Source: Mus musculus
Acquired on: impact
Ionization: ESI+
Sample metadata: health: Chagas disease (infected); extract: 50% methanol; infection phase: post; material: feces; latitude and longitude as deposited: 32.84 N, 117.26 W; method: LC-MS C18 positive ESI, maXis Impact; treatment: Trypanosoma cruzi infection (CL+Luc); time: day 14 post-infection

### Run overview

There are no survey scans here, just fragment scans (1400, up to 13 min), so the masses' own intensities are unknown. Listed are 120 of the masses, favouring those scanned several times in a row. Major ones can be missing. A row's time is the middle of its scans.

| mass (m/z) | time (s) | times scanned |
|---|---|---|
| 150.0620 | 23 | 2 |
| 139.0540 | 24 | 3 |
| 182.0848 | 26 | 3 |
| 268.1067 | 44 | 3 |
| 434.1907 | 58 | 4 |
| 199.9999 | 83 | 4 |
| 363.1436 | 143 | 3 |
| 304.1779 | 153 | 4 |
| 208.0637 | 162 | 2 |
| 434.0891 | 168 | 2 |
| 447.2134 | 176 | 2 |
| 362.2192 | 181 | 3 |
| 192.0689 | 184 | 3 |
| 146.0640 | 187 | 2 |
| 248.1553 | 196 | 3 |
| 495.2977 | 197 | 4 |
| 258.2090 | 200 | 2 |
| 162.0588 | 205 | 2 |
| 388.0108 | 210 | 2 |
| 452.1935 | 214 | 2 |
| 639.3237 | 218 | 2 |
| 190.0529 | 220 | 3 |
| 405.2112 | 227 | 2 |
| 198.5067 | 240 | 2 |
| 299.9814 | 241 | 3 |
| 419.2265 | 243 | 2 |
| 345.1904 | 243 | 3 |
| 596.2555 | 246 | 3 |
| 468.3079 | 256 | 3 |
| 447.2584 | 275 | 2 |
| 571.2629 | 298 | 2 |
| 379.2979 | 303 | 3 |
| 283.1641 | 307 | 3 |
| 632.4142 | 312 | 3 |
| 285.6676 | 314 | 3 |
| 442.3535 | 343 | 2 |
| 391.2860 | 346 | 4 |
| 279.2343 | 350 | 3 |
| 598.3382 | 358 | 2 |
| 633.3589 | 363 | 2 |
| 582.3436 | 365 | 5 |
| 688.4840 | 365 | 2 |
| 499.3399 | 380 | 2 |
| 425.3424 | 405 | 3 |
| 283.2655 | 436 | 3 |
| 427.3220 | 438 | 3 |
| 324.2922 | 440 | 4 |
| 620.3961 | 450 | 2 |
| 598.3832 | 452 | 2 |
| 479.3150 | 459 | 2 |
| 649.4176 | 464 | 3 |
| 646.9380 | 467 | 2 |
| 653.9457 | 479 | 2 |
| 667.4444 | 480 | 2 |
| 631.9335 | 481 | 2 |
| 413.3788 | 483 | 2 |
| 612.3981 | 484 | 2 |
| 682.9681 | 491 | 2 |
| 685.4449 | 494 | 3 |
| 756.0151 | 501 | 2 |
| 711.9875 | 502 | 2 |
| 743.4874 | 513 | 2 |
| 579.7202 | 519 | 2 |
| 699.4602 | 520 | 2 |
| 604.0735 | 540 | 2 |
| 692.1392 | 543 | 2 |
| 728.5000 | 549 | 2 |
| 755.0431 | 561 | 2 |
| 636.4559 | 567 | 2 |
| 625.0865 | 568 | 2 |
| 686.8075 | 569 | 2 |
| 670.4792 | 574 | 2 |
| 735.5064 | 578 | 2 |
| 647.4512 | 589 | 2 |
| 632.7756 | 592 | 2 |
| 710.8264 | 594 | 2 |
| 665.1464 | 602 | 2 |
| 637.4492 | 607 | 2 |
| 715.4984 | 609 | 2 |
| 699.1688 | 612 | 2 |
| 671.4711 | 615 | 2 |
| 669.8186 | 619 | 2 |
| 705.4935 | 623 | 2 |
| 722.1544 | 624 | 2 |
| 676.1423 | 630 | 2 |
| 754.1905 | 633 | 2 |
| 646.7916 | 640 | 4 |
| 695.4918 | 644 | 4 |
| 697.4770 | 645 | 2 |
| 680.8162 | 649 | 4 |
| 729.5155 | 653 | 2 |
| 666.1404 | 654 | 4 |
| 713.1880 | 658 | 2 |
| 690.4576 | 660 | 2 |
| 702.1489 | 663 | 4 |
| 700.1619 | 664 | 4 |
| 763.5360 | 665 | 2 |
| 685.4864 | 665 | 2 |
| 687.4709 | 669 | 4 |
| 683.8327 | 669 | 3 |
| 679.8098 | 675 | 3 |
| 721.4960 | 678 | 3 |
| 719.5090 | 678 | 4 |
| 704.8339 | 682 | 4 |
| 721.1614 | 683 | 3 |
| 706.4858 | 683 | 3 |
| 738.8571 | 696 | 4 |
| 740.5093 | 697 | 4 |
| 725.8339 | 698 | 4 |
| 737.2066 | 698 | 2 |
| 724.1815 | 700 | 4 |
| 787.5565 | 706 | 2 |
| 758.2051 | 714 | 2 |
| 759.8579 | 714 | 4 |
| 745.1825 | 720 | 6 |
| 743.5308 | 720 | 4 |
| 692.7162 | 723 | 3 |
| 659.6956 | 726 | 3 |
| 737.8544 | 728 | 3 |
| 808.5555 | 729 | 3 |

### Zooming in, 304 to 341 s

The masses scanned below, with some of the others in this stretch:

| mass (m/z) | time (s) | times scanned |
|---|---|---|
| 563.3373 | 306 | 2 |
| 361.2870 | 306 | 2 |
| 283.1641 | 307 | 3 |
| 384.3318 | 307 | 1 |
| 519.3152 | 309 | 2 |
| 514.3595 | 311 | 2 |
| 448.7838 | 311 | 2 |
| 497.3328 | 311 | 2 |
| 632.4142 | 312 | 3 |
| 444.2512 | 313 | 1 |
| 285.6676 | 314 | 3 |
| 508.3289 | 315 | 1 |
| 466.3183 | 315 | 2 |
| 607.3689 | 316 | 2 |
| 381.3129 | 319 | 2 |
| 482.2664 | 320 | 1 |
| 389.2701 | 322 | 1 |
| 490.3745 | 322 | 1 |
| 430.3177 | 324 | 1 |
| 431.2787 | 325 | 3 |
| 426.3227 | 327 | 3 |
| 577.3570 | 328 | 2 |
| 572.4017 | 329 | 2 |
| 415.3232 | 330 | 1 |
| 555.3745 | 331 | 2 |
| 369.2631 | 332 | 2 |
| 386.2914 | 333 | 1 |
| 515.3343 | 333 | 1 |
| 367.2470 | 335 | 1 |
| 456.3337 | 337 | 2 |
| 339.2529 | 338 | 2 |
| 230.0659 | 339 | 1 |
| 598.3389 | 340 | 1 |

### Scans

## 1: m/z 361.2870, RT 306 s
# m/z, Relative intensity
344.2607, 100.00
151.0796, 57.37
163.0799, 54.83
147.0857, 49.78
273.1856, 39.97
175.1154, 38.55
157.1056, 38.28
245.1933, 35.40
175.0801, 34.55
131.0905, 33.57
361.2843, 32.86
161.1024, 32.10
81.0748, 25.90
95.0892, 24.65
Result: Ion formula probably C22H37N2O2+. This ion alone may not settle the call. Some main peaks are unassigned, so the spectrum may be mixed.

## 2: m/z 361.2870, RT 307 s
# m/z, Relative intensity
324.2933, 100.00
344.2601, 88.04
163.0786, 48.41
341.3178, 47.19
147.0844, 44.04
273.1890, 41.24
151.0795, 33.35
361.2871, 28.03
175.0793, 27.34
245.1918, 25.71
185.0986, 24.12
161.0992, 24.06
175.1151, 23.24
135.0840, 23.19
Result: Composition C22H37N2O2+; not identified further. A better scan would help confirm this. Some main peaks are unassigned, so the spectrum may be mixed.

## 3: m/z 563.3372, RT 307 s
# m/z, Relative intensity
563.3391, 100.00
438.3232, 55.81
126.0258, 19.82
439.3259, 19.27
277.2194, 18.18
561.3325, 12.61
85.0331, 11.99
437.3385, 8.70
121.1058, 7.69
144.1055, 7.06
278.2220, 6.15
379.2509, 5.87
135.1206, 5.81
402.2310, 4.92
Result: Ion formula probably C27H51N2O8S+. Estimated probability 0.72.
Peak formulas, by exact mass: 126.0258: C5H6N2S+•; 277.2194: C18H29O2+; 379.2509: C22H35O5+; 563.3391: C27H51N2O8S+ (precursor)
Ranked candidates for C27H50N2O8S [M+H]+: C[N+](C)(C)CC(CC(=O)[O-])OC(=O)CCCCCCCC=CCCCCCCCC(=O)NCCS(=O)(=O)O (in silico): 0.18; none of these: 0.82

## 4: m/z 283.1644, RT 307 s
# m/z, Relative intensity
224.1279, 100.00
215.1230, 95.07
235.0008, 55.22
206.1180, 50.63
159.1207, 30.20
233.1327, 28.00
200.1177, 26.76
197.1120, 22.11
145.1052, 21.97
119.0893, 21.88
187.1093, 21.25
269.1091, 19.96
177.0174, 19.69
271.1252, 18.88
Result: No annotation.

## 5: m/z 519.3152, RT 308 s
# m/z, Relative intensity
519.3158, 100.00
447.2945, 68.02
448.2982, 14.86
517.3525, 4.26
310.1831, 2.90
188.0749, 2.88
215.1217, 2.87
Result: Ion formula probably C24H48NaO10+. This ion alone may not settle the call.

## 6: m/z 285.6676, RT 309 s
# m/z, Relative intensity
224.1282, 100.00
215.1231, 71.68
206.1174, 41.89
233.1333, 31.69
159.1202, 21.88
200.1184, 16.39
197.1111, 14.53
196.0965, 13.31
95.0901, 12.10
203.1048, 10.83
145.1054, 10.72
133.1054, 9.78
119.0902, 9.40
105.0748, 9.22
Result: No confident match or formula.

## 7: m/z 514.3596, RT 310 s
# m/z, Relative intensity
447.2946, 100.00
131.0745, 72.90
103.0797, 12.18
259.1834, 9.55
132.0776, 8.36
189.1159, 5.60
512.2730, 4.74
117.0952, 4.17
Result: Ion formula probably C24H52NO10+. A better scan would help confirm this.

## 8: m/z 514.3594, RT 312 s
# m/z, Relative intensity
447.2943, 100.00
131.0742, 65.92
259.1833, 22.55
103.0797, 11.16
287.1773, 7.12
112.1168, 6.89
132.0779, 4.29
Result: Ion formula probably C24H52NO10+. A better scan would help confirm this.

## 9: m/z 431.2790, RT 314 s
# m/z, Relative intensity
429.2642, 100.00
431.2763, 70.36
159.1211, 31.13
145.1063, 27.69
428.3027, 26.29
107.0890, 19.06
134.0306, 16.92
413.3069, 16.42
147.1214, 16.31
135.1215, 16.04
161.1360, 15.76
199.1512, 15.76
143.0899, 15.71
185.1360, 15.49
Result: No confident match or formula.

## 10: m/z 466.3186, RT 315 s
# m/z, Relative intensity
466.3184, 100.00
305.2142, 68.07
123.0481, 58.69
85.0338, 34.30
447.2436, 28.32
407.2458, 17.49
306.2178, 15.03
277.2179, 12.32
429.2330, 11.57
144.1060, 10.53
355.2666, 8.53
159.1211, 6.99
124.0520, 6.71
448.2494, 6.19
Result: Composition C26H44NO6+; not identified further.

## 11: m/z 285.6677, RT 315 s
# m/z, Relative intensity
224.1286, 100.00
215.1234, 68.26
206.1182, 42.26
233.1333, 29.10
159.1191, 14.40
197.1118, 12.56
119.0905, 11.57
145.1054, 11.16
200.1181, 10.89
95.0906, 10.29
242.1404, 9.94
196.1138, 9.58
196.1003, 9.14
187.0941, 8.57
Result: No confident match or formula.

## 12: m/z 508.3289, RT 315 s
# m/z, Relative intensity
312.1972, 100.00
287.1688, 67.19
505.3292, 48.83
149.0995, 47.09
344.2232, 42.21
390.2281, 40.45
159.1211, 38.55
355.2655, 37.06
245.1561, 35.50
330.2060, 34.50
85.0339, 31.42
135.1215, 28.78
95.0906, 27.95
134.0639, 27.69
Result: Ion formula probably C28H46NO7+.

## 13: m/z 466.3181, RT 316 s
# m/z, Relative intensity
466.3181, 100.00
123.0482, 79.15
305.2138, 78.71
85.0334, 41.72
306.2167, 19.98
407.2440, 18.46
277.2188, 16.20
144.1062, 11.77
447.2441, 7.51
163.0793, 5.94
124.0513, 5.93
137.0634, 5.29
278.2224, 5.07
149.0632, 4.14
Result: Composition C26H44NO6+; not identified further.

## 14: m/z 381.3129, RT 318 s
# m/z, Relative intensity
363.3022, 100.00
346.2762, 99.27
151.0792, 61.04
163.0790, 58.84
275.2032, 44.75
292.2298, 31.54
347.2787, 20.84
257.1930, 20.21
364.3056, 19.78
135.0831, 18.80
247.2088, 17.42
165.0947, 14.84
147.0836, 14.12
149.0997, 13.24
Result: Ion formula probably C22H41N2O3+. A better scan would help confirm this.

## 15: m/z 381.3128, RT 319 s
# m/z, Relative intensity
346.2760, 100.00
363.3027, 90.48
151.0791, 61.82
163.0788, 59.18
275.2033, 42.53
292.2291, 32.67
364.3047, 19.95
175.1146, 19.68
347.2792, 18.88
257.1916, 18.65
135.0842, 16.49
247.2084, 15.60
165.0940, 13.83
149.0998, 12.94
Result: Ion formula probably C22H41N2O3+. A better scan would help confirm this.

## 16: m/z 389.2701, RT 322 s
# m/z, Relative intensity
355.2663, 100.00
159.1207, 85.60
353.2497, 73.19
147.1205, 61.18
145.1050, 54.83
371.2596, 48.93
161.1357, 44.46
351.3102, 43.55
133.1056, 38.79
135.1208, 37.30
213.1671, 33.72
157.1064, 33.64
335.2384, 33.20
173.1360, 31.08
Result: Composition C24H37O4+; not identified further. A better scan would help confirm this. Some main peaks are unassigned, so the spectrum may be mixed.

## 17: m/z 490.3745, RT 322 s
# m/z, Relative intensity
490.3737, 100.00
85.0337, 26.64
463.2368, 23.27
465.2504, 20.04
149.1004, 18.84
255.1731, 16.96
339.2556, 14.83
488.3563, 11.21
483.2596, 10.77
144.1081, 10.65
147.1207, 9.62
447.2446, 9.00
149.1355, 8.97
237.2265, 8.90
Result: No confident match or formula.

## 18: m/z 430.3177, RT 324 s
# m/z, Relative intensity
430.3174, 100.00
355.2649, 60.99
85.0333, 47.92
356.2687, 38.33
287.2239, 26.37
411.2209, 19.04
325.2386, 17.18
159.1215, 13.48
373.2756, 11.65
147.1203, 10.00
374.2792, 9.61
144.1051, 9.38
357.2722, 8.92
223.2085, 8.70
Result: No annotation.

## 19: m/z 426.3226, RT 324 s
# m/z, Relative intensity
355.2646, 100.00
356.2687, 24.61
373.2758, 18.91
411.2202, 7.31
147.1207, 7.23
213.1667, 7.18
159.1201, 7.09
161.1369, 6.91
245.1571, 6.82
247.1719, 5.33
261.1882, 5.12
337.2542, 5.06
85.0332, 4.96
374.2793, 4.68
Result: Ion formula probably C24H44NO5+. A better scan would help confirm this.

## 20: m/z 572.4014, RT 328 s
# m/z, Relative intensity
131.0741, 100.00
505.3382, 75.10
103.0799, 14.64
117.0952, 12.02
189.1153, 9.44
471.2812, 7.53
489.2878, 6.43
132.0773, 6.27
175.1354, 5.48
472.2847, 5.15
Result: Composition C27H58NO11+; not identified further. A better scan would help confirm this.

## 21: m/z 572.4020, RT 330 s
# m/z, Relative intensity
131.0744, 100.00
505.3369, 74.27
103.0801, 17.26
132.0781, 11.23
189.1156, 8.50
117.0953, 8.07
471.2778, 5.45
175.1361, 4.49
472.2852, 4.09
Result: Composition C27H58NO11+; not identified further. A better scan would help confirm this.

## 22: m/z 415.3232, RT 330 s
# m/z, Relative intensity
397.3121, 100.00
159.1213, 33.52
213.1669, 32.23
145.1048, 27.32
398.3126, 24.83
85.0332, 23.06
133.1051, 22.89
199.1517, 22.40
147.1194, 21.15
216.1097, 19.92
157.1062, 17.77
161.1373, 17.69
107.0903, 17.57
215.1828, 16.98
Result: Composition C27H43O3+; not identified further. A better scan would help confirm this. Some main peaks are unassigned, so the spectrum may be mixed.

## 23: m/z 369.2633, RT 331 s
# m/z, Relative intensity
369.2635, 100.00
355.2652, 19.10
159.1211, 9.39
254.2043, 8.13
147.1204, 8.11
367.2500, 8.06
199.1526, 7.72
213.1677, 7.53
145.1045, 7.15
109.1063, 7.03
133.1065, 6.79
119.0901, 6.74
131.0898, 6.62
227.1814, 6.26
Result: No annotation.

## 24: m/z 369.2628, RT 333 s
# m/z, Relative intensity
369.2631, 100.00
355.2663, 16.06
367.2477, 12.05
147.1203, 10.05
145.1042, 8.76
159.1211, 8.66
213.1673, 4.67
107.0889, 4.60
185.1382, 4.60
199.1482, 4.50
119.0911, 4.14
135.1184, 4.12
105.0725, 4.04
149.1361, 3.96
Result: Unassigned.

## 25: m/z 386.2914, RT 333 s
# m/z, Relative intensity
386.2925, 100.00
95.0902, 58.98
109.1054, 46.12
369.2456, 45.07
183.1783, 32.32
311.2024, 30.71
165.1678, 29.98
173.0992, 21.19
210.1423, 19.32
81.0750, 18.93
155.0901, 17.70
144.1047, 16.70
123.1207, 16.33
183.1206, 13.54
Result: Composition C21H40NO5+; not identified further. A better scan would help confirm this. Some main peaks are unassigned, so the spectrum may be mixed.

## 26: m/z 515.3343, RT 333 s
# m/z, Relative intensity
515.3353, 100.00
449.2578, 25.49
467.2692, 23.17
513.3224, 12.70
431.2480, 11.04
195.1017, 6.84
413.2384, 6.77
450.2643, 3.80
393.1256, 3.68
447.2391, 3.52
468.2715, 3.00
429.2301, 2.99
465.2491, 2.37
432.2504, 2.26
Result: Not annotated.

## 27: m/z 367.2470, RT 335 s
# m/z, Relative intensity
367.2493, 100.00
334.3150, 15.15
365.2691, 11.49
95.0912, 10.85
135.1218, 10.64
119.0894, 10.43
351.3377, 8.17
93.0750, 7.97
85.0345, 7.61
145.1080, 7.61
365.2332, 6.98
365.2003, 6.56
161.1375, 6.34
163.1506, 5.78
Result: Ion formula probably C19H36NaO5+. This ion alone may not settle the call.

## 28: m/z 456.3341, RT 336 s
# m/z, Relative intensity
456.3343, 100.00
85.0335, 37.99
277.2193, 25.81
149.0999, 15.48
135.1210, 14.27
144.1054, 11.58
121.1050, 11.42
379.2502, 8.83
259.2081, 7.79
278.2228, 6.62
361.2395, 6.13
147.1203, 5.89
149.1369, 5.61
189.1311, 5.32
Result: Ion formula probably C25H46NO6+.

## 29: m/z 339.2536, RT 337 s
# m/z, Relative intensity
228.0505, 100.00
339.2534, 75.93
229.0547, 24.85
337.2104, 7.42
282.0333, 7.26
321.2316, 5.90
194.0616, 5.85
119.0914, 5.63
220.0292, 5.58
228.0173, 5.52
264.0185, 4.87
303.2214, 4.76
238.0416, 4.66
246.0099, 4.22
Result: Ion formula probably C18H36NaO4+. This ion alone may not settle the call. Some main peaks are unassigned, so the spectrum may be mixed.

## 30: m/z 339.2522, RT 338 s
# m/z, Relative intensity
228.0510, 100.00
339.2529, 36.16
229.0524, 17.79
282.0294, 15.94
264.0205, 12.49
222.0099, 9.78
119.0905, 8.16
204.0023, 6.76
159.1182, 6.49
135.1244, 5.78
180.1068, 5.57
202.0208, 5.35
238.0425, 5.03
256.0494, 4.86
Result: Composition C18H36NaO4+; not identified further. This ion alone may not settle the call. Some main peaks are unassigned, so the spectrum may be mixed.

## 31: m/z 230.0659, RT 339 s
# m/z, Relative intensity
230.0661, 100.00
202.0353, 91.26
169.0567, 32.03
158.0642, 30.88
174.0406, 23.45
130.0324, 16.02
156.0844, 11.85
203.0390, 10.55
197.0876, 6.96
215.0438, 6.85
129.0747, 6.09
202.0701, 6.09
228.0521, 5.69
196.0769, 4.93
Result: Ion formula probably C13H12NOS+. A better scan would help confirm this.

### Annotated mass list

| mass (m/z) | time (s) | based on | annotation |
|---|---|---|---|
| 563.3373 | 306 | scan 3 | tentatively C27H51N2O8S+ |
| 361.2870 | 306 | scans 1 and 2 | tentatively C22H37N2O2+ (the spectrum may be mixed) |
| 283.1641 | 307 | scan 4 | not assigned |
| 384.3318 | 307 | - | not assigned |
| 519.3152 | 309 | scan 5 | tentatively C24H48NaO10+ |
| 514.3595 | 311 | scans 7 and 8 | tentatively C24H52NO10+ |
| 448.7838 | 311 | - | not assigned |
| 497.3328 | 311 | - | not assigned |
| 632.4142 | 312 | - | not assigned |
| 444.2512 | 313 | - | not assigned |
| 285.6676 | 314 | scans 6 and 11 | not assigned |
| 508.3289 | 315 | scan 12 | tentatively C28H46NO7+ |
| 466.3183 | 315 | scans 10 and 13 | probably C26H44NO6+ |
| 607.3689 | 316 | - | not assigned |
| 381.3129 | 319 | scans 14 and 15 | tentatively C22H41N2O3+ |
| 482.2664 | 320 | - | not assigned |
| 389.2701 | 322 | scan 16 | probably C24H37O4+ (the spectrum may be mixed) |
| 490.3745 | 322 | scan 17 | not assigned |
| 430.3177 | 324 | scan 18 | not assigned |
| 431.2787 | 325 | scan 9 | not assigned |
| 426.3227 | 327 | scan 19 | tentatively C24H44NO5+ |
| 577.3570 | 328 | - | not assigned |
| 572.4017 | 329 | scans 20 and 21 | probably C27H58NO11+ |
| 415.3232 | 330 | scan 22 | probably C27H43O3+ (the spectrum may be mixed) |
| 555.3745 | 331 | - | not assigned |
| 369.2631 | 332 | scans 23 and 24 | not assigned |
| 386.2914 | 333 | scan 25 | probably C21H40NO5+ (the spectrum may be mixed) |
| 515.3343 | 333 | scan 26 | not assigned |
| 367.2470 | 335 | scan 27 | tentatively C19H36NaO5+ |
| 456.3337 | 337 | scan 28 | tentatively C25H46NO6+ |
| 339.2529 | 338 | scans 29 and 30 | tentatively C18H36NaO4+ (the spectrum may be mixed) |
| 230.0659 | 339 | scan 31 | tentatively C13H12NOS+ |
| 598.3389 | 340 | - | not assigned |